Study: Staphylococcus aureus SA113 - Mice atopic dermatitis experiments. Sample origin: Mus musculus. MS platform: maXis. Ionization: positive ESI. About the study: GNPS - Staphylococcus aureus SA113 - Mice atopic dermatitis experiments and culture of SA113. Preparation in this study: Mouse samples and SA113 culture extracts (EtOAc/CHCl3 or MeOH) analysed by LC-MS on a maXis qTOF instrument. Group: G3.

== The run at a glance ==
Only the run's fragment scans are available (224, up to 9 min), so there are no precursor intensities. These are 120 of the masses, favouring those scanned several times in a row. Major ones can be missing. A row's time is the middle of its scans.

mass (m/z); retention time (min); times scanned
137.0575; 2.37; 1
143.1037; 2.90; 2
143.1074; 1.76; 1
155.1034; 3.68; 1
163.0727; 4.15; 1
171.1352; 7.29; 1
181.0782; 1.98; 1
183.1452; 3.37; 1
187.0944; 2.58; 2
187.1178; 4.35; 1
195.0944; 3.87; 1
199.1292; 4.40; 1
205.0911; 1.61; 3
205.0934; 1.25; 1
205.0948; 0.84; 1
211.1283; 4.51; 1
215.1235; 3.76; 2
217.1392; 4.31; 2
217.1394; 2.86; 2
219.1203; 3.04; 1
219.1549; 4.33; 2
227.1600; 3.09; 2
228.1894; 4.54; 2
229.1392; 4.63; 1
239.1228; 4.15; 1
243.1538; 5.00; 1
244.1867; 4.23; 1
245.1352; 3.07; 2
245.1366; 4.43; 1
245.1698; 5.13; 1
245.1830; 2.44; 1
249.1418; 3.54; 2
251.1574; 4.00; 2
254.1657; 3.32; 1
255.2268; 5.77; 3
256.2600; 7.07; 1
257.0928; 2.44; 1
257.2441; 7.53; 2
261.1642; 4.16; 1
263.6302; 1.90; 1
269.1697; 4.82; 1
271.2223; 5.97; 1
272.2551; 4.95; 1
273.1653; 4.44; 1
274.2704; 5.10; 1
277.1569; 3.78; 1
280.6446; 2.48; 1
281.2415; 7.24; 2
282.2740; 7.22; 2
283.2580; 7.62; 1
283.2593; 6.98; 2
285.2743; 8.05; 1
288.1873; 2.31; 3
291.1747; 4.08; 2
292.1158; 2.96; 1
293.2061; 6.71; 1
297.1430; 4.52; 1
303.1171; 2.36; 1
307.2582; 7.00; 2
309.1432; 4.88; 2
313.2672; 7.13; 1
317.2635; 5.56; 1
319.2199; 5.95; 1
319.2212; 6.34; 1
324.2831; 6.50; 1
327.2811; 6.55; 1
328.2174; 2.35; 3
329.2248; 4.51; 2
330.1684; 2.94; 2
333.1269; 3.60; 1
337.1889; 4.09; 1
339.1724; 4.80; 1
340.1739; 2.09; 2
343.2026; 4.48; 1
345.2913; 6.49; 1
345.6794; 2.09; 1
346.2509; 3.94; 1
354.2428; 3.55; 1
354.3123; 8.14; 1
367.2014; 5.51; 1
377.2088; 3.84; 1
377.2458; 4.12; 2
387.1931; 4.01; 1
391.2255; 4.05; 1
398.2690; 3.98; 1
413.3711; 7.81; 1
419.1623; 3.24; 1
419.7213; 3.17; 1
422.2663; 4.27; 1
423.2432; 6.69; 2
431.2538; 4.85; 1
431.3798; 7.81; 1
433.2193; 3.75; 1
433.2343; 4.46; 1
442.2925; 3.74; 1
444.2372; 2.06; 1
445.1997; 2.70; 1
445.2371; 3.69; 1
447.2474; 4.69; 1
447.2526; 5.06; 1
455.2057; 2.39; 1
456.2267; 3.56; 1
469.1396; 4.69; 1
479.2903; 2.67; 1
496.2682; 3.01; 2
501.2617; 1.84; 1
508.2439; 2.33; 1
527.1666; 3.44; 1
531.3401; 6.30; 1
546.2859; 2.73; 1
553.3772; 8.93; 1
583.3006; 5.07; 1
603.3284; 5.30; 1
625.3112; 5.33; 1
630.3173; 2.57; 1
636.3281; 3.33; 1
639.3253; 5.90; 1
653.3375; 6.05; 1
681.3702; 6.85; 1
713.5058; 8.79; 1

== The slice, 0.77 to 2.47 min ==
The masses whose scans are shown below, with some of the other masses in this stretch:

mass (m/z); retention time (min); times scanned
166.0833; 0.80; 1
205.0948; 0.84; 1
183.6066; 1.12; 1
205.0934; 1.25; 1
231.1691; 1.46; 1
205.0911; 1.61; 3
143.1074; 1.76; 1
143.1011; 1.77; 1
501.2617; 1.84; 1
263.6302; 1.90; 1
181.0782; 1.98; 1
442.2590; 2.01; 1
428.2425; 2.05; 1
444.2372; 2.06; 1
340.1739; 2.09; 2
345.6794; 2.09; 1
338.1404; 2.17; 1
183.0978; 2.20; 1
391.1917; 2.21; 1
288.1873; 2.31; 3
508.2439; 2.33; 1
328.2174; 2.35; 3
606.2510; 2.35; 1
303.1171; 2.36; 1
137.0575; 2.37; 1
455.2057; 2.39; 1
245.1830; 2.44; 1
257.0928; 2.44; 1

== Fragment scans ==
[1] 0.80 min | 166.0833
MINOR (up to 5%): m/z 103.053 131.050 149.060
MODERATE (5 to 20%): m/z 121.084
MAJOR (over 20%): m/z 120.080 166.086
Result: Composition C9H12NO2+; not identified further. Estimated probability 0.92.
Peak formulas, by exact mass:
  m/z 120.080 C8H10N+ (loss of CH2O2)
  m/z 149.060 C9H9O2+ (loss of NH3)
  m/z 166.086 C9H12NO2+ precursor

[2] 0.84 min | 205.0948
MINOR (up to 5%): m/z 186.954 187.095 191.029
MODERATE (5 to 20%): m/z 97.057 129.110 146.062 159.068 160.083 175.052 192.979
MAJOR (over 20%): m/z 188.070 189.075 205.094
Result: [M+H]+ of C11H12N2O2, probably Tryptophan, NC(Cc1c[nH]c2ccccc12)C(=O)O. Estimated probability 0.75.
Peak formulas, by exact mass:
  m/z 175.052 C9H7N2O2+ (loss of C2H6)
  m/z 188.070 C11H10NO2+ (loss of NH3)
Possible structures for C11H12N2O2 [M+H]+ (probability):
  Tryptophan, NC(Cc1c[nH]c2ccccc12)C(=O)O: 0.75
  something else: 0.25

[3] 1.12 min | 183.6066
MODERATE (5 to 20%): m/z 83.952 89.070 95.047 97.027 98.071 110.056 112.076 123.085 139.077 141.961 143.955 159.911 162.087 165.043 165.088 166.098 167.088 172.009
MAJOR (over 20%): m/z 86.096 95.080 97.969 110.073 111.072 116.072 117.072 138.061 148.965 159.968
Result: No formula scored well. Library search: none.

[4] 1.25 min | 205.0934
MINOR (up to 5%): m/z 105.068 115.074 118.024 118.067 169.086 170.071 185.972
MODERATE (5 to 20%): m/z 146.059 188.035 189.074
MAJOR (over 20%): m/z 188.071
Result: [M+H]+ of C11H12N2O2; best candidate, uncertain: Tryptophan, NC(Cc1c[nH]c2ccccc12)C(=O)O. This scan alone may not settle the call. Estimated probability 0.65.
Peak formulas, by exact mass:
  m/z 146.059 C9H8NO+ (loss of C2H5NO)
  m/z 188.071 C11H10NO2+ (loss of NH3)
Possible structures for C11H12N2O2 [M+H]+ (probability):
  Tryptophan, NC(Cc1c[nH]c2ccccc12)C(=O)O: 0.65
  something else: 0.35

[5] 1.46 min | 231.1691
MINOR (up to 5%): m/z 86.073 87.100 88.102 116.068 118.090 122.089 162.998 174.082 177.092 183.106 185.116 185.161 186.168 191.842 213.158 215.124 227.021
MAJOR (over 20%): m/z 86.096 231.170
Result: Ion C11H23N2O3+, likely [M+H]+ of C11H22N2O3; structure open. This scan alone may not settle the call. Estimated probability 0.84.
Peak formulas, by exact mass:
  m/z 86.096 C5H12N+
  m/z 231.170 C11H23N2O3+ precursor
Possible structures for C11H22N2O3 [M+H]+ (probability):
  Leucylvaline, CC(C)CC(N)C(=O)NC(C(=O)O)C(C)C: 0.08
  H-Ile-Val-OH, CCC(C)C(N)C(=O)NC(C(=O)O)C(C)C: 0.03
  something else: 0.89

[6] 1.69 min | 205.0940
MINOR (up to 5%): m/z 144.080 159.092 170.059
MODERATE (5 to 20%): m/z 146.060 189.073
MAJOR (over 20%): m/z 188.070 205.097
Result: Tentatively Tryptophan, NC(Cc1c[nH]c2ccccc12)C(=O)O or a related isomer (C11H12N2O2, [M+H]+). Estimated probability 0.67.
Peak formulas, by exact mass:
  m/z 146.060 C9H8NO+ (loss of C2H5NO)
  m/z 188.070 C11H10NO2+ (loss of NH3)
  m/z 205.097 C11H13N2O2+ precursor
Possible structures for C11H12N2O2 [M+H]+ (probability):
  Tryptophan, NC(Cc1c[nH]c2ccccc12)C(=O)O: 0.45
  something else: 0.55

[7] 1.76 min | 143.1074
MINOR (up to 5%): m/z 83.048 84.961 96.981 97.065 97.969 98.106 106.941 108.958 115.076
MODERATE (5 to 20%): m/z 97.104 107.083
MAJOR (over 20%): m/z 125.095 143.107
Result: Precursor loses C2H4 to 115.076, CH2O2 to 97.104. No formula scored well. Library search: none.

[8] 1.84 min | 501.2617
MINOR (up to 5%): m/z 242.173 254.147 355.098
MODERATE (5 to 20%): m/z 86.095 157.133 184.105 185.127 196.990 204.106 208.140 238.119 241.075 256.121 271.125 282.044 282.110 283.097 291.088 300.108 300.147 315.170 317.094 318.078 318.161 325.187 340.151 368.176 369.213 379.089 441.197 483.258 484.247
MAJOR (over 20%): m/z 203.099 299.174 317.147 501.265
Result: Tentative composition C21H37N6O8+. The call may need more than this one scan. Estimated probability 0.59.
Peak formulas, by exact mass:
  m/z 157.133 C8H17N2O+
  m/z 208.140 C6H18N5O3+
  m/z 238.119 C11H16N3O3+
  m/z 254.147 C7H20N5O5+
  m/z 282.110 C12H16N3O5+
  m/z 300.108 C13H18NO7+
  m/z 300.147 C14H22NO6+
  m/z 317.147 C12H21N4O6+
  m/z 318.161 C8H24N5O8+
  m/z 340.151 C15H22N3O6+
  m/z 441.197 C19H29N4O8+ (loss of C2H8N2)
  m/z 483.258 C21H35N6O7+ (loss of H2O)
  m/z 501.265 C21H37N6O8+ precursor

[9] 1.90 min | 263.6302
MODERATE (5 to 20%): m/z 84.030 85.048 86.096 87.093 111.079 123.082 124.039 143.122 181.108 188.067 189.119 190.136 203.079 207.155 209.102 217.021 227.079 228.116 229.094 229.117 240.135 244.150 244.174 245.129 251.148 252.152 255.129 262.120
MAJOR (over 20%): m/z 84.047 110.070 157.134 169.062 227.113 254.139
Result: No formula scored well. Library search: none.

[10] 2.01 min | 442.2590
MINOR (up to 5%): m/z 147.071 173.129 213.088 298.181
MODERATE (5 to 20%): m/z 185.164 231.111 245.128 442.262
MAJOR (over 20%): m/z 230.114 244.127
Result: Tentative composition C20H36N5O6+. Estimated probability 0.61.
Peak formulas, by exact mass:
  m/z 173.129 C8H17N2O2+
  m/z 185.164 C10H21N2O+
  m/z 230.114 C9H16N3O4+
  m/z 442.262 C20H36N5O6+ precursor

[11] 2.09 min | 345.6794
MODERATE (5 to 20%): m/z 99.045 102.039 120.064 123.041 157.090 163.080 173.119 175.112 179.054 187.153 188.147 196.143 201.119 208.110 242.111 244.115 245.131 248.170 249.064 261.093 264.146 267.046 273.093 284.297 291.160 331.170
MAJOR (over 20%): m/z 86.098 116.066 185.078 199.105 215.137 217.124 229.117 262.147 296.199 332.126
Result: Low-mass fragments fit 120.064 C4H10NO3+, 86.098 C5H12N+. No formula scored well. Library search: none.

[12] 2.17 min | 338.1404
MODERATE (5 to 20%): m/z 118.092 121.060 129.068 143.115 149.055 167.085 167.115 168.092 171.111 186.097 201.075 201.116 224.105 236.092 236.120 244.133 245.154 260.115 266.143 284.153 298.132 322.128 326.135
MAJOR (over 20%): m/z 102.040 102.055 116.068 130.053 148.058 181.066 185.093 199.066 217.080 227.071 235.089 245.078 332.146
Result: Low-mass fragments fit 102.055 C4H8NO2+. No formula scored well. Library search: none.

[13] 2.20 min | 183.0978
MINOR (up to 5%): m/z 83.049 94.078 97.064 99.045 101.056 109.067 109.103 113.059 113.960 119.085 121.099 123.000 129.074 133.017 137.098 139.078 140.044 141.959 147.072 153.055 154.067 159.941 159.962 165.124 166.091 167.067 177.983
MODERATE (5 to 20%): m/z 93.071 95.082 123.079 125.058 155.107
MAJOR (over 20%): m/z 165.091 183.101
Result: Tentative composition C10H15O3+. Estimated probability 0.81.
Peak formulas, by exact mass:
  m/z 93.071 C7H9+ (loss of C3H6O3)
  m/z 97.064 C6H9O+ (loss of C4H6O2)
  m/z 99.045 C5H7O2+ (loss of C5H8O)
  m/z 113.059 C6H9O2+ (loss of C4H6O)
  m/z 119.085 C9H11+ (loss of CH2O2 + H2O)
  m/z 123.079 C8H11O+ (loss of C2H4O2)
  m/z 137.098 C9H13O+ (loss of CH2O2)
  m/z 155.107 C9H15O2+ (loss of CO)
  m/z 165.091 C10H13O2+ (loss of H2O)
  m/z 183.101 C10H15O3+ precursor

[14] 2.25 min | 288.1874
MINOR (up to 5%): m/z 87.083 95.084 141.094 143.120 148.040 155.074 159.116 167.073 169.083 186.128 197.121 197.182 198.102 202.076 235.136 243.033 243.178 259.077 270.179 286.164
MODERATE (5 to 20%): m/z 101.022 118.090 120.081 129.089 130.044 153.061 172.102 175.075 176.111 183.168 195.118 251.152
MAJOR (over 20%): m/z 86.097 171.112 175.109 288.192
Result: Ion C13H26N3O4+, likely [M+H]+ of C13H25N3O4; structure open. This scan alone may not settle the call. Estimated probability 0.85.
Peak formulas, by exact mass:
  m/z 86.097 C5H12N+
  m/z 95.084 C7H11+
  m/z 120.081 C8H10N+
  m/z 143.120 C7H15N2O+
  m/z 148.040 C8H6NO2+
  m/z 159.116 C12H15+
  m/z 171.112 C8H15N2O2+
  m/z 175.109 C7H15N2O3+
  m/z 288.192 C13H26N3O4+ precursor
Possible structures for C13H25N3O4 [M+H]+ (probability):
  Leu-Gly-Val, CC(C)CC(N)C(=O)NCC(=O)NC(C(=O)O)C(C)C: 0.22
  Ile-Gly-Val, CCC(C)C(N)C(=O)NCC(=O)NC(C(=O)O)C(C)C: 0.14
  something else: 0.64

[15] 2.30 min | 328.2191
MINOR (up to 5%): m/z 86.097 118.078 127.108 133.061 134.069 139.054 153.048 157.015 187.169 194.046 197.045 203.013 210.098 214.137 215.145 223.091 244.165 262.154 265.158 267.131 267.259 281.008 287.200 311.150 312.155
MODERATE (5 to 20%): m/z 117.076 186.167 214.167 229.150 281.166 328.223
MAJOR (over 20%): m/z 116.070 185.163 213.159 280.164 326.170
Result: Ion C16H30N3O4+, likely [M+H]+ of C16H29N3O4; structure open. Estimated probability 0.90.
Peak formulas, by exact mass:
  m/z 86.097 C5H12N+
  m/z 116.070 C5H10NO2+
  m/z 133.061 C4H9N2O3+
  m/z 213.159 C11H21N2O2+
  m/z 280.164 C14H22N3O3+
  m/z 328.223 C16H30N3O4+ precursor
Possible structures for C16H29N3O4 [M+H]+ (probability):
  Val-Leu-Pro, CC(C)CC(NC(=O)C(N)C(C)C)C(=O)N1CCCC1C(=O)O: 0.29
  Val-Ile-Pro, CCC(C)C(NC(=O)C(N)C(C)C)C(=O)N1CCCC1C(=O)O: 0.14
  Ile-Val-Pro, CCC(C)C(N)C(=O)NC(C(=O)N1CCCC1C(=O)O)C(C)C: 0.06
  Leu-Val-Pro, CC(C)CC(N)C(=O)NC(C(=O)N1CCCC1C(=O)O)C(C)C: 0.05
  something else: 0.46

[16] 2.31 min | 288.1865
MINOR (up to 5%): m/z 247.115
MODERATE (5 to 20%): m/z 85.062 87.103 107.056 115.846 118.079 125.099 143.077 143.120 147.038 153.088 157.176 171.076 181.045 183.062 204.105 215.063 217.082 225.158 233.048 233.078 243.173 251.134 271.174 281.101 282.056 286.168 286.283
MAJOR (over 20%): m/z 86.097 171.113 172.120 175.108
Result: Ion C13H26N3O4+, likely [M+H]+ of C13H25N3O4; structure open. This scan alone may not settle the call. Estimated probability 0.85.
Peak formulas, by exact mass:
  m/z 86.097 C5H12N+
  m/z 153.088 C4H13N2O4+
  m/z 171.076 C7H11N2O3+
  m/z 171.113 C8H15N2O2+
  m/z 175.108 C7H15N2O3+
  m/z 243.173 C12H23N2O3+ (loss of CH3NO)
Possible structures for C13H25N3O4 [M+H]+ (probability):
  Leu-Gly-Val, CC(C)CC(N)C(=O)NCC(=O)NC(C(=O)O)C(C)C: 0.22
  Ile-Gly-Val, CCC(C)C(N)C(=O)NCC(=O)NC(C(=O)O)C(C)C: 0.14
  something else: 0.64

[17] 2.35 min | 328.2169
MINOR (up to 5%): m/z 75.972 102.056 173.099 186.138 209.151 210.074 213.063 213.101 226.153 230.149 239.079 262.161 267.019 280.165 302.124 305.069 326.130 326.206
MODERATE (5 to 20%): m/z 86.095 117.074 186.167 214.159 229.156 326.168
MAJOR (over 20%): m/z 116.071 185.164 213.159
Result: Ion C16H30N3O4+, likely [M+H]+ of C16H29N3O4; structure open. Estimated probability 0.96. Class: Carboxylic acids and derivatives.
Peak formulas, by exact mass:
  m/z 86.095 C5H12N+
  m/z 116.071 C5H10NO2+
  m/z 185.164 C10H21N2O+
  m/z 213.159 C11H21N2O2+
  m/z 214.159 C15H20N+
  m/z 229.156 C11H21N2O3+ (loss of C5H9NO)
Possible structures for C16H29N3O4 [M+H]+ (probability):
  Val-Leu-Pro, CC(C)CC(NC(=O)C(N)C(C)C)C(=O)N1CCCC1C(=O)O: 0.29
  Val-Ile-Pro, CCC(C)C(NC(=O)C(N)C(C)C)C(=O)N1CCCC1C(=O)O: 0.14
  Ile-Val-Pro, CCC(C)C(N)C(=O)NC(C(=O)N1CCCC1C(=O)O)C(C)C: 0.06
  Leu-Val-Pro, CC(C)CC(N)C(=O)NC(C(=O)N1CCCC1C(=O)O)C(C)C: 0.05
  something else: 0.46

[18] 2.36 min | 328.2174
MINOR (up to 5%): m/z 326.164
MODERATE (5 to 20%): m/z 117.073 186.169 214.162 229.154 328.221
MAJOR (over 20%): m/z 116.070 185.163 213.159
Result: Ion C16H30N3O4+, likely [M+H]+ of C16H29N3O4; structure open. Estimated probability 0.98.
Peak formulas, by exact mass:
  m/z 116.070 C5H10NO2+
  m/z 185.163 C10H21N2O+
  m/z 213.159 C11H21N2O2+
  m/z 229.154 C11H21N2O3+ (loss of C5H9NO)
  m/z 328.221 C16H30N3O4+ precursor
Possible structures for C16H29N3O4 [M+H]+ (probability):
  Val-Leu-Pro, CC(C)CC(NC(=O)C(N)C(C)C)C(=O)N1CCCC1C(=O)O: 0.29
  Val-Ile-Pro, CCC(C)C(NC(=O)C(N)C(C)C)C(=O)N1CCCC1C(=O)O: 0.14
  Ile-Val-Pro, CCC(C)C(N)C(=O)NC(C(=O)N1CCCC1C(=O)O)C(C)C: 0.06
  Leu-Val-Pro, CC(C)CC(N)C(=O)NC(C(=O)N1CCCC1C(=O)O)C(C)C: 0.05
  something else: 0.46

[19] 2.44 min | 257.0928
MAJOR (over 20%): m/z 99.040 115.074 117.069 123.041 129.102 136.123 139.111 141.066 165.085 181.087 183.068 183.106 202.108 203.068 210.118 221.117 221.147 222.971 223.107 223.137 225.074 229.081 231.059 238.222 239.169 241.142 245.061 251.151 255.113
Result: Precursor loses H2S to 223.107, HCl to 221.117. No formula scored well. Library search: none.

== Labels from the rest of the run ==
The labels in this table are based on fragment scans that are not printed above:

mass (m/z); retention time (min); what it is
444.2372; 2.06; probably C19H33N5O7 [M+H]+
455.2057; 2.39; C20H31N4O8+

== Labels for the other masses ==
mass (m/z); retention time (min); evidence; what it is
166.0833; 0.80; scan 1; C9H12NO2+
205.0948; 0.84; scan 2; likely Tryptophan, C11H12N2O2 [M+H]+
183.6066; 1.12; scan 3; unknown
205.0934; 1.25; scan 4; tentatively Tryptophan, C11H12N2O2 [M+H]+
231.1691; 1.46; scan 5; probably C11H22N2O3 [M+H]+
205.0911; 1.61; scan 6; tentatively Tryptophan or an isomer, C11H12N2O2 [M+H]+
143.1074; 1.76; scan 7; unknown
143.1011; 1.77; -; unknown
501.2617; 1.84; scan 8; tentatively C21H37N6O8+
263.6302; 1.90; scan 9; unknown
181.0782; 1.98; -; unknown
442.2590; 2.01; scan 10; tentatively C20H36N5O6+
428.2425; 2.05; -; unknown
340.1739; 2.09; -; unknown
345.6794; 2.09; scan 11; unknown
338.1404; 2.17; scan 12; unknown
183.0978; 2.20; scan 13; tentatively C10H15O3+
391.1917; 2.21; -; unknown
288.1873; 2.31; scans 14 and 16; probably C13H25N3O4 [M+H]+
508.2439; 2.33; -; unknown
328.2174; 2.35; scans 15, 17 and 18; probably C16H29N3O4 [M+H]+
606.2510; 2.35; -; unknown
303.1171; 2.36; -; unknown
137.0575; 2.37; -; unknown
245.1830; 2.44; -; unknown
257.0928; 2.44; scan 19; unknown